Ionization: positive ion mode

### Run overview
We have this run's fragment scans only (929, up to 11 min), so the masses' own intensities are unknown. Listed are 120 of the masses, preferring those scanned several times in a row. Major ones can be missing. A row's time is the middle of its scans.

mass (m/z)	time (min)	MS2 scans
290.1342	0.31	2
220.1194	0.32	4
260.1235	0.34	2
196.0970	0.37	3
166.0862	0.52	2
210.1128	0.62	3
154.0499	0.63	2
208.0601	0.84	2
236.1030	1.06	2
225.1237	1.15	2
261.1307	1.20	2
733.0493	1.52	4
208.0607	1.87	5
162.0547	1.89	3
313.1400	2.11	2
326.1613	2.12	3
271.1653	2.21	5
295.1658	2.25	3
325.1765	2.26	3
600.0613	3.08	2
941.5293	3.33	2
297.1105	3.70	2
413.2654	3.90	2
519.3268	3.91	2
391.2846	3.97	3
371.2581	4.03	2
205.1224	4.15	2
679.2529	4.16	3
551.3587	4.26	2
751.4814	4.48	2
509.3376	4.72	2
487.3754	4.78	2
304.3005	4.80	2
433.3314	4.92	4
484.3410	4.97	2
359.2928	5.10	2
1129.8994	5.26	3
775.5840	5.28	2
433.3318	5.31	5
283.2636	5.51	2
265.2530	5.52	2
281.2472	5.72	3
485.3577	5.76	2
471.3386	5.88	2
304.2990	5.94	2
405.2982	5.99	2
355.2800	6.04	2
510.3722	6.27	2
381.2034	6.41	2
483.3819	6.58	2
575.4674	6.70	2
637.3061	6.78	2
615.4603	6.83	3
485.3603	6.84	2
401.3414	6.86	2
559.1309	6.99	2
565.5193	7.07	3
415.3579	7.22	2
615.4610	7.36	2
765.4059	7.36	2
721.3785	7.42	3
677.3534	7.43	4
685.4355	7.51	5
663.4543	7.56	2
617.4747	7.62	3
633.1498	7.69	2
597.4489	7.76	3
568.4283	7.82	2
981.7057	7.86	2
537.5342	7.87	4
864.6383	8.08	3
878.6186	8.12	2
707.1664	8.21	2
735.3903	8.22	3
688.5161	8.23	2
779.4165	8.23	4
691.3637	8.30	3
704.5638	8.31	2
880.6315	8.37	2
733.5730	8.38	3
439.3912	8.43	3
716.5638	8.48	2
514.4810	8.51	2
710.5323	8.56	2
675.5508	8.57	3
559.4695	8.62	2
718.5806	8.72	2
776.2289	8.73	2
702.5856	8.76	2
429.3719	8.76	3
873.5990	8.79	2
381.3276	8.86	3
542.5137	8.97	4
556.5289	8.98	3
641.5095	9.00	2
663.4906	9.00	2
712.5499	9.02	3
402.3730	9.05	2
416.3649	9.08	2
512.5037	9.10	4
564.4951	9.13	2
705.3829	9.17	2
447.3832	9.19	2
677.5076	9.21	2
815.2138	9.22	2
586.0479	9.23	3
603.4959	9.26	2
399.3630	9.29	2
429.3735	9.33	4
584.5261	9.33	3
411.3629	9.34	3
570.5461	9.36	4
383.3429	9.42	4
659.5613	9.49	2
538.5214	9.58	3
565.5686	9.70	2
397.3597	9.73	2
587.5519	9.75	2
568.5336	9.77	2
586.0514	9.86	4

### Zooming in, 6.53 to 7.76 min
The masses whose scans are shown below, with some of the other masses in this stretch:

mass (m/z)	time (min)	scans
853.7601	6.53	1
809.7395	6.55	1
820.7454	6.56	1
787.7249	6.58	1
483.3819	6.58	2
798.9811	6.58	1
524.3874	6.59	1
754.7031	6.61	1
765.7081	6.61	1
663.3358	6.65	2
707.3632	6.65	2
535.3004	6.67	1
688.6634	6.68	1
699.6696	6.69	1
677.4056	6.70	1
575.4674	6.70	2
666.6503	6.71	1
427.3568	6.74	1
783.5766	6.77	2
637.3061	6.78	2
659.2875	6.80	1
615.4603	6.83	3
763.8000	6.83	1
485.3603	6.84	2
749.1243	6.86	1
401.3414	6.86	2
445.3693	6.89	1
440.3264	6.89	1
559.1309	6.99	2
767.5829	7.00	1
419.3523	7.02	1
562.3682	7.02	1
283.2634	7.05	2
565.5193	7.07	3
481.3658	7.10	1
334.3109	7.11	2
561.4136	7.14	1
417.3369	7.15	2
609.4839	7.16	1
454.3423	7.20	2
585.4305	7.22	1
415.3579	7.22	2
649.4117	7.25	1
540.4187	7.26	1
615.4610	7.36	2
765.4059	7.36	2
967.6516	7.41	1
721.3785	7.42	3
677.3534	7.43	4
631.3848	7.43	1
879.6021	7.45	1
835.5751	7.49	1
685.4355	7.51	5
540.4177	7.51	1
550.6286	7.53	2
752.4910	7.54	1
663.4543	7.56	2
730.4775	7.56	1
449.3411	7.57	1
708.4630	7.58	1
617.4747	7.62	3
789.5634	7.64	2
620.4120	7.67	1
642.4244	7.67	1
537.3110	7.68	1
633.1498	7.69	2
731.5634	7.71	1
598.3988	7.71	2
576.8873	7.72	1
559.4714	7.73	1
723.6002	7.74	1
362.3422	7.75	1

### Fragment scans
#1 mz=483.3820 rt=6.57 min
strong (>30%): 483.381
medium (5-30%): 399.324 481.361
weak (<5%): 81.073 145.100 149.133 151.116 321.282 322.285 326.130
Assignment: Best ion formula, uncertain: C30H52NaO3+. A better scan would help confirm this.

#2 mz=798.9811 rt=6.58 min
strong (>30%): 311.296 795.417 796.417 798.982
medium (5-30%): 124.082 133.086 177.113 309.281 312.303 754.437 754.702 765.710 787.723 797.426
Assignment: No formula scored well. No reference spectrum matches.

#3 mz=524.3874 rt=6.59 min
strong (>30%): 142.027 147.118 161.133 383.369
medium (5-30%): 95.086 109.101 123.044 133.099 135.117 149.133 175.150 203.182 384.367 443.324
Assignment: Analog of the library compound (CC(C)CCCC(C)C1CCC2C3CC=C4CC(OP(=O)(O)OCCN)CCC4(C)C3CCC12C); mass difference +14.0157, +CH2. So [M+H]+ of C30H54NO4P. Likely change: one more CH2 (methylated form or homolog). Treat the relationship as a lead only.

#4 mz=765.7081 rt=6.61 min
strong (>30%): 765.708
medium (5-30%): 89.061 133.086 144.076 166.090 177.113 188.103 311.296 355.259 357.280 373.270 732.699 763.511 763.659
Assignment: Low-mass fragments fit 144.076 C5H10N3O2+, 89.061 C4H9O2+. Often a marker: 89.061 (polyethylene glycol unit); isomers are possible. No formula scored well. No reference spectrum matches.

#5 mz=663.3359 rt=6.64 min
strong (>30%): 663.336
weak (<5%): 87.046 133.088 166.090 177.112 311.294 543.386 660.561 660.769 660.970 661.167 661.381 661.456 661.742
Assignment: No formula scored well. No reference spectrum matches.

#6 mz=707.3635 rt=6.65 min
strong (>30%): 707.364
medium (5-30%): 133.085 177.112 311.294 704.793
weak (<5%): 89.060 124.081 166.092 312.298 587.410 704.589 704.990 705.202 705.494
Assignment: Low-mass fragments fit 89.060 C4H9O2+. Often a marker: 89.060 (polyethylene glycol unit); isomers are possible. No formula scored well. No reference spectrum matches.

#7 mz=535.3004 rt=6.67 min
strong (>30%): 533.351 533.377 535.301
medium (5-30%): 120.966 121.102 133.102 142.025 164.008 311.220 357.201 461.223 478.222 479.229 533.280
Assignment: Low-mass fragments fit 133.102 C10H13+, 121.102 C9H13+. No formula scored well. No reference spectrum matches.

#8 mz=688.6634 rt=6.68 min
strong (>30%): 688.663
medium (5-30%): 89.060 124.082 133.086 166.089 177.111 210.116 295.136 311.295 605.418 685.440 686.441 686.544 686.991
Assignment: Low-mass fragments fit 89.060 C4H9O2+. Often a marker: 89.060 (polyethylene glycol unit); isomers are possible. No formula scored well. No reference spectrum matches.

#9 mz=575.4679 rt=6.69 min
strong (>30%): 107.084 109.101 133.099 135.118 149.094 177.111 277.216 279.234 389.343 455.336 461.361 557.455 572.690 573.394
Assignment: Precursor loses H2O to 557.455. Best ion formula, uncertain: C36H63O5+.

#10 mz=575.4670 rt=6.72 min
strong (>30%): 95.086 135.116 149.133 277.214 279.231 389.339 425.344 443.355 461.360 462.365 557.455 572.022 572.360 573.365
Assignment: Precursor loses H2O to 557.455. Best ion formula, uncertain: C36H63O5+.

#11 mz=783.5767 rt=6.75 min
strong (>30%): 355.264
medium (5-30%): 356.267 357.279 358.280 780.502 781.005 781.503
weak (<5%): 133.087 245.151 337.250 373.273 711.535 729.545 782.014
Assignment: [M+H]+ of C48H78O8; a weak lead is CC(CCC(=O)O)C1CCC2C3C(O)CC4CC(OC(=O)CCC(C)C5CCC6C7C(O)CC8CC(O)CCC8(C)C7CC(O)C56C)CCC4(C)C3CCC12C or something close to it.
Ranked candidates for C48H78O8 [M+H]+: CC(CCC(=O)O)C1CCC2C3C(O)CC4CC(OC(=O)CCC(C)C5CCC6C7C(O)CC8CC(O)CCC8(C)C7CC(O)C56C)CCC4(C)C3CCC12C (0.36); CC(CCC(=O)OC1CCC2(C)C(C1)CC(O)C1C2CC(O)C2(C)C(C(C)CCC(=O)O)CCC12)C1CCC2C3CCC4CC(O)CCC4(C)C3CC(O)C12C (0.12); CC(CCC(=O)OC1CCC2(C)C(C1)CC(O)C1C2CC(O)C2(C)C(C(C)CCC(=O)O)CCC12)C1CCC2C3C(O)CC4CC(O)CCC4(C)C3CCC12C (0.07); none of these (0.45)

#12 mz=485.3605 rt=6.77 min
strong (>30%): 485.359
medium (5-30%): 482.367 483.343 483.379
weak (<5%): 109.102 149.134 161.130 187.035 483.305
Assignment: Best ion formula, uncertain: C29H50NaO4+. Another ion of the same compound would help confirm this.

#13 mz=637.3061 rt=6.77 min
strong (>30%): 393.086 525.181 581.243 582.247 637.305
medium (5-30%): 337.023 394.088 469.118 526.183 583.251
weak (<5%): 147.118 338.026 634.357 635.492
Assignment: Precursor loses C4H8 to 581.243. Best ion formula, uncertain: C33H51O8P2+.
Ranked candidates for C33H50O8P2 [M+H]+: CC(C)(C)c1ccc(OP2(=O)OCC3(CO2)COP(=O)(Oc2ccc(C(C)(C)C)cc2C(C)(C)C)OC3)c(C(C)(C)C)c1 (0.47); none of these (0.53)

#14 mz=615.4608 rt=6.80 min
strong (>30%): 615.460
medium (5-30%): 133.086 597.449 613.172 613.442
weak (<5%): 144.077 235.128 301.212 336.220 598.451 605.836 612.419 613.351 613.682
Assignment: Precursor loses H2O to 597.449. Best ion formula, uncertain: C36H64NaO6+. A better scan would help confirm this.

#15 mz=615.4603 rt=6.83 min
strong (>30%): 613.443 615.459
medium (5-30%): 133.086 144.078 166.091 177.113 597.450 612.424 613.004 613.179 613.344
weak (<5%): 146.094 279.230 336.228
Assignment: Precursor loses H2O to 597.450. Best ion formula, uncertain: C36H64NaO6+. A better scan would help confirm this.

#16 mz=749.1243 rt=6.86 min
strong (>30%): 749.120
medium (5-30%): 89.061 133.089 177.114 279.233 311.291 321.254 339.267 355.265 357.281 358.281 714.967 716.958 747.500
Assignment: Low-mass fragments fit 89.061 C4H9O2+. Often a marker: 89.061 (polyethylene glycol unit); isomers are possible. No formula scored well. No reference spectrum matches.

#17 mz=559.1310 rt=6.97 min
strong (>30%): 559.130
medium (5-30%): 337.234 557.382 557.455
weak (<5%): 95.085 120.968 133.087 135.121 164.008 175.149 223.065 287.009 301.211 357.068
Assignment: Low-mass fragments fit 95.085 C7H11+. No formula scored well. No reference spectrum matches.

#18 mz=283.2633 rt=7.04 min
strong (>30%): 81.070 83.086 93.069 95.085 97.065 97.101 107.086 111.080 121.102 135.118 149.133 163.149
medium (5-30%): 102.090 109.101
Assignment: Ion C18H35O2+, likely [M+H]+ of C18H34O2; structure open.

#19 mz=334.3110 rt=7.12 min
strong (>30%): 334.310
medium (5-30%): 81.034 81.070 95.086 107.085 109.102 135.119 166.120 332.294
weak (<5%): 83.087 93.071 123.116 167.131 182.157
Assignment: Composition C22H40NO+; not identified further.

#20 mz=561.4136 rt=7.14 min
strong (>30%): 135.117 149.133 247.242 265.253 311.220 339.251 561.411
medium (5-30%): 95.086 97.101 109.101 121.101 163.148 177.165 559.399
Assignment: Low-mass fragments fit 163.148 C12H19+, 149.133 C11H17+, 135.117 C10H15+, 109.101 C8H13+, 97.101 C7H13+. Formula candidates: C34H57O6+ 0.33. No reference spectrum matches.

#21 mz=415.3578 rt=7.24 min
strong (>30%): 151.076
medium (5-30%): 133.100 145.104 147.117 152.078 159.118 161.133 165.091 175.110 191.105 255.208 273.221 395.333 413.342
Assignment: Best ion formula, uncertain: C28H47O2+.
Ranked candidates for C28H46O2 [M+H]+: CC(C)=CCCC(C)CCCC(C)CCCC1(C)CCc2cc(O)c(C)c(C)c2O1 (0.10); CC(C)=CCCC(C)CCCC(C)CCCC1(C)CCc2c(C)c(O)cc(C)c2O1 (0.06); CC(=CCCC(C)CCCC1(C)CCc2cc(O)c(C)c(C)c2O1)CCCC(C)C (0.04); CC(=CCCC1(C)CCc2cc(O)c(C)c(C)c2O1)CCCC(C)CCCC(C)C (0.04); CC(=CCCC(C)CCCC1(C)CCc2c(C)c(O)cc(C)c2O1)CCCC(C)C (0.04); none of these (0.72)

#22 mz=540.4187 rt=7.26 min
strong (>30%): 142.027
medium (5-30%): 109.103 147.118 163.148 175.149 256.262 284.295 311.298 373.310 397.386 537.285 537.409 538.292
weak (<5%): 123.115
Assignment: Composition C31H59NO4P+; not identified further.
Ranked candidates: CCC(CCC(C)C1CCC2C3CCC4CC(OP(=O)(O)OCCN)CCC4(C)C3CCC12C)C(C)C as [M+H]+ (0.15); CCOP(=O)(OCC)OC1CCC2(C)C(=CCC3C2CCC2(C)C(C(C)CCCC(C)C)CCC32)C1 as [M+NH4]+ (0.04); none of these (0.81)

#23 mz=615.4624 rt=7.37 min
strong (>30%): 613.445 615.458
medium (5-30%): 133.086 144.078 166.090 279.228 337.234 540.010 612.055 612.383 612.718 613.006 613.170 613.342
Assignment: Best ion formula, uncertain: C36H64NaO6+. A better scan would help confirm this.

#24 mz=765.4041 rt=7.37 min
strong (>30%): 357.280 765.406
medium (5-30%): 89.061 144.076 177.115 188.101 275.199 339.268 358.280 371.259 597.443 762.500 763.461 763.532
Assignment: Low-mass fragments fit 144.076 C5H10N3O2+, 89.061 C4H9O2+. No formula scored well. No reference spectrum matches.

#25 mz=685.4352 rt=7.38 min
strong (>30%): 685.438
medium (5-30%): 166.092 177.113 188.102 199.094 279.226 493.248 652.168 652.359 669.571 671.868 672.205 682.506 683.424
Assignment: Best ion formula, uncertain: C42H63NaO4P+. Another ion of the same compound would help confirm this.

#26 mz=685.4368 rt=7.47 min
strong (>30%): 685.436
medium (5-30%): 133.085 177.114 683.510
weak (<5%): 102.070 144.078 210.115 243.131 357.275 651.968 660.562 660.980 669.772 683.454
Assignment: Composition C42H63NaO4P+; not identified further. Another ion of the same compound would help confirm this.

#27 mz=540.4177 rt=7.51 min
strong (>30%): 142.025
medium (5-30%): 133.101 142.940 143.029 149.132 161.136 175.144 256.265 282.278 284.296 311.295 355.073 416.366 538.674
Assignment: Peaks explained: 284.296 C18H38NO+, 282.278 C18H36NO+, 256.265 C16H34NO+, 142.025 C2H9NO4P+. Best ion formula, uncertain: C31H59NO4P+.
Ranked candidates for C31H58NO4P [M+H]+: CCC(CCC(C)C1CCC2C3CCC4CC(OP(=O)(O)OCCN)CCC4(C)C3CCC12C)C(C)C (0.13); none of these (0.87)

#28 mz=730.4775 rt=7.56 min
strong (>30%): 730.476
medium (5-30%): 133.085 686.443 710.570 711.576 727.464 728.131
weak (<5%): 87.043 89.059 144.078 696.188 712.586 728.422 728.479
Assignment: Low-mass fragments fit 89.059 C4H9O2+, 87.043 C4H7O2+. Often a marker: 89.059 (polyethylene glycol unit); isomers are possible. No formula scored well. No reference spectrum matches.

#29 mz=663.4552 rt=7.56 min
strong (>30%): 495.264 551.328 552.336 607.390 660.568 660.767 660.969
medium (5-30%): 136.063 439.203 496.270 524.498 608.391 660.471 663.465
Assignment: Precursor loses C4H8 to 607.390. Fragments: 551.328 C34H48O4P+, 495.264 C30H40O4P+. [M+H]+ of C42H63O4P; a weak lead is Tris(2,4-di-tert-butylphenyl)phosphate, CC(C)(C)c1ccc(OP(=O)(Oc2ccc(C(C)(C)C)cc2C(C)(C)C)Oc2ccc(C(C)(C)C)cc2C(C)(C)C)c(C(C)(C)C)c1 or something close to it.

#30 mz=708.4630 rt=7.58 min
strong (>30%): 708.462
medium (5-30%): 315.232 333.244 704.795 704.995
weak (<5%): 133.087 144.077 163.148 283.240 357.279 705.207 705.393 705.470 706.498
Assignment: No formula scored well. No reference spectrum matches.

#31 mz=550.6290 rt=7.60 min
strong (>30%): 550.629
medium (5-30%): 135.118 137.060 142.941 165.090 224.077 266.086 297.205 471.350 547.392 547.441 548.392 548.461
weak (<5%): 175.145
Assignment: Low-mass fragments fit 135.118 C10H15+. No formula scored well. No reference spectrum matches.

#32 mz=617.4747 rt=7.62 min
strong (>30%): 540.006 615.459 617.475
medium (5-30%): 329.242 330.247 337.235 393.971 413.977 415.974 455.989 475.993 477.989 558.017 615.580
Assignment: Best ion formula, uncertain: C36H66NaO6+. A better scan would help confirm this.

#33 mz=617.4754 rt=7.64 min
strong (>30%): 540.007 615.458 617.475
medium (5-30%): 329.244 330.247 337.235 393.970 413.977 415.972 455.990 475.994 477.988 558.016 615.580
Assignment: Best ion formula, uncertain: C36H66NaO6+. A better scan would help confirm this.

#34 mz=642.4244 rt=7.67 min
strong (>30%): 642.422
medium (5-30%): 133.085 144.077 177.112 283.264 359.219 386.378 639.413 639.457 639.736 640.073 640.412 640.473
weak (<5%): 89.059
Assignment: Low-mass fragments fit 89.059 C4H9O2+. Often a marker: 89.059 (polyethylene glycol unit); isomers are possible. No formula scored well. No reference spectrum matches.

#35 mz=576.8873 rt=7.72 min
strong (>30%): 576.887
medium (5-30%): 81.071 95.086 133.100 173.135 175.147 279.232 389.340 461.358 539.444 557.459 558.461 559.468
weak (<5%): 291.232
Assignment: Low-mass fragments fit 95.086 C7H11+, 81.071 C6H9+. No formula scored well. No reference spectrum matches.

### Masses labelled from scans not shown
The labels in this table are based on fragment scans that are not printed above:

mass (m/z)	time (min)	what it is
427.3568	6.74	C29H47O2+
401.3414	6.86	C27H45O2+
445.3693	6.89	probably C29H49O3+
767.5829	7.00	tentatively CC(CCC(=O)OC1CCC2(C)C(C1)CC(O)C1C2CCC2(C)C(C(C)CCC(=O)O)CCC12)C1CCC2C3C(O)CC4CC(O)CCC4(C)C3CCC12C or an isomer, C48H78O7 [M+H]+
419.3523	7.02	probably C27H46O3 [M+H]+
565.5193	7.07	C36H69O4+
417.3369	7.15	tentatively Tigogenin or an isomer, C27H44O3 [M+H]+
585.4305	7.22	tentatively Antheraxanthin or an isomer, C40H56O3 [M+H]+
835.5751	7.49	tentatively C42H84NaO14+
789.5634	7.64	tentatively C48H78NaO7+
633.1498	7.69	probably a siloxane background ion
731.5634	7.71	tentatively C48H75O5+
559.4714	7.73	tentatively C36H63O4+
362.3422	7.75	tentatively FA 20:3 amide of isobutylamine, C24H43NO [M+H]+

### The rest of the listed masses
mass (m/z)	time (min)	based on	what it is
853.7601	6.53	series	probably a PEG-type polymer or detergent, one of a series with steps of C2H4O
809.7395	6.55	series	probably a PEG-type polymer or detergent, one of a series with steps of C2H4O
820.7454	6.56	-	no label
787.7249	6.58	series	probably a PEG-type polymer or detergent, one of a series with steps of C2H4O
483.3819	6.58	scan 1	tentatively C30H52NaO3+
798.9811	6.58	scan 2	no label
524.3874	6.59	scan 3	probably C30H54NO4P [M+H]+
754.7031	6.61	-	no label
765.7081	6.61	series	probably a PEG-type polymer or detergent, one of a series with steps of C2H4O
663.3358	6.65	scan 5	no label
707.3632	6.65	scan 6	no label
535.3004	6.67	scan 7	no label
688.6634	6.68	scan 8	no label
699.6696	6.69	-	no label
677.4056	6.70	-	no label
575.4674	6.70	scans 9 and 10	tentatively C36H63O5+
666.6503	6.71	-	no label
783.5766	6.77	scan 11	tentatively CC(CCC(=O)O)C1CCC2C3C(O)CC4CC(OC(=O)CCC(C)C5CCC6C7C(O)CC8CC(O)CCC8(C)C7CC(O)C56C)CCC4(C)C3CCC12C or an isomer, C48H78O8 [M+H]+
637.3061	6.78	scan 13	tentatively C33H51O8P2+
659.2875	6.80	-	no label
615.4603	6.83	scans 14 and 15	tentatively C36H64NaO6+
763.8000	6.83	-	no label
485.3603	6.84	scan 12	tentatively C29H50NaO4+
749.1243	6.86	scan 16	no label
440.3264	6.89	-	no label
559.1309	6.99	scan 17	no label
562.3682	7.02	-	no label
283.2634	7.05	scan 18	probably C18H34O2 [M+H]+
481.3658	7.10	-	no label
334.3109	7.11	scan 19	C22H40NO+
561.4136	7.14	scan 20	no label
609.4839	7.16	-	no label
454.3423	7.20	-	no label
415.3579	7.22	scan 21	tentatively C28H47O2+
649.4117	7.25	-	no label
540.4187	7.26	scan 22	C31H59NO4P+
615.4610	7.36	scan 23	tentatively C36H64NaO6+
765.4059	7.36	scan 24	no label
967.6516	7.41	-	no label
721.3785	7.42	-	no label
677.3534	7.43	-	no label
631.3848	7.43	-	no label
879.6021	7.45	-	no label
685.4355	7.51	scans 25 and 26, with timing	probably [M+Na]+ of the molecule that gives 663.4543 (tentatively Tris(2,4-di-tert-butylphenyl)phosphate or an isomer), usually a lab contaminant
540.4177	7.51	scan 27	tentatively C31H59NO4P+
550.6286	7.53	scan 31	no label
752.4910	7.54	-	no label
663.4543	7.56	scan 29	tentatively Tris(2,4-di-tert-butylphenyl)phosphate or an isomer, C42H63O4P [M+H]+, usually a lab contaminant
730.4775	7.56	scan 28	no label
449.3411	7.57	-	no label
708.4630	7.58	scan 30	no label
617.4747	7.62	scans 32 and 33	tentatively C36H66NaO6+
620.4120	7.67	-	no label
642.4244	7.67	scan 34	no label
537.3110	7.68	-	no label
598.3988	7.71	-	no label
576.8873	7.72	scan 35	no label
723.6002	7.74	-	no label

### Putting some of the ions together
- At 7.56 min, 2 masses probably come from one molecule, tentatively Tris(2,4-di-tert-butylphenyl)phosphate or an isomer (C42H63O4P), usually a lab contaminant: 663.4543 [M+H]+ and 685.4355 [M+Na]+.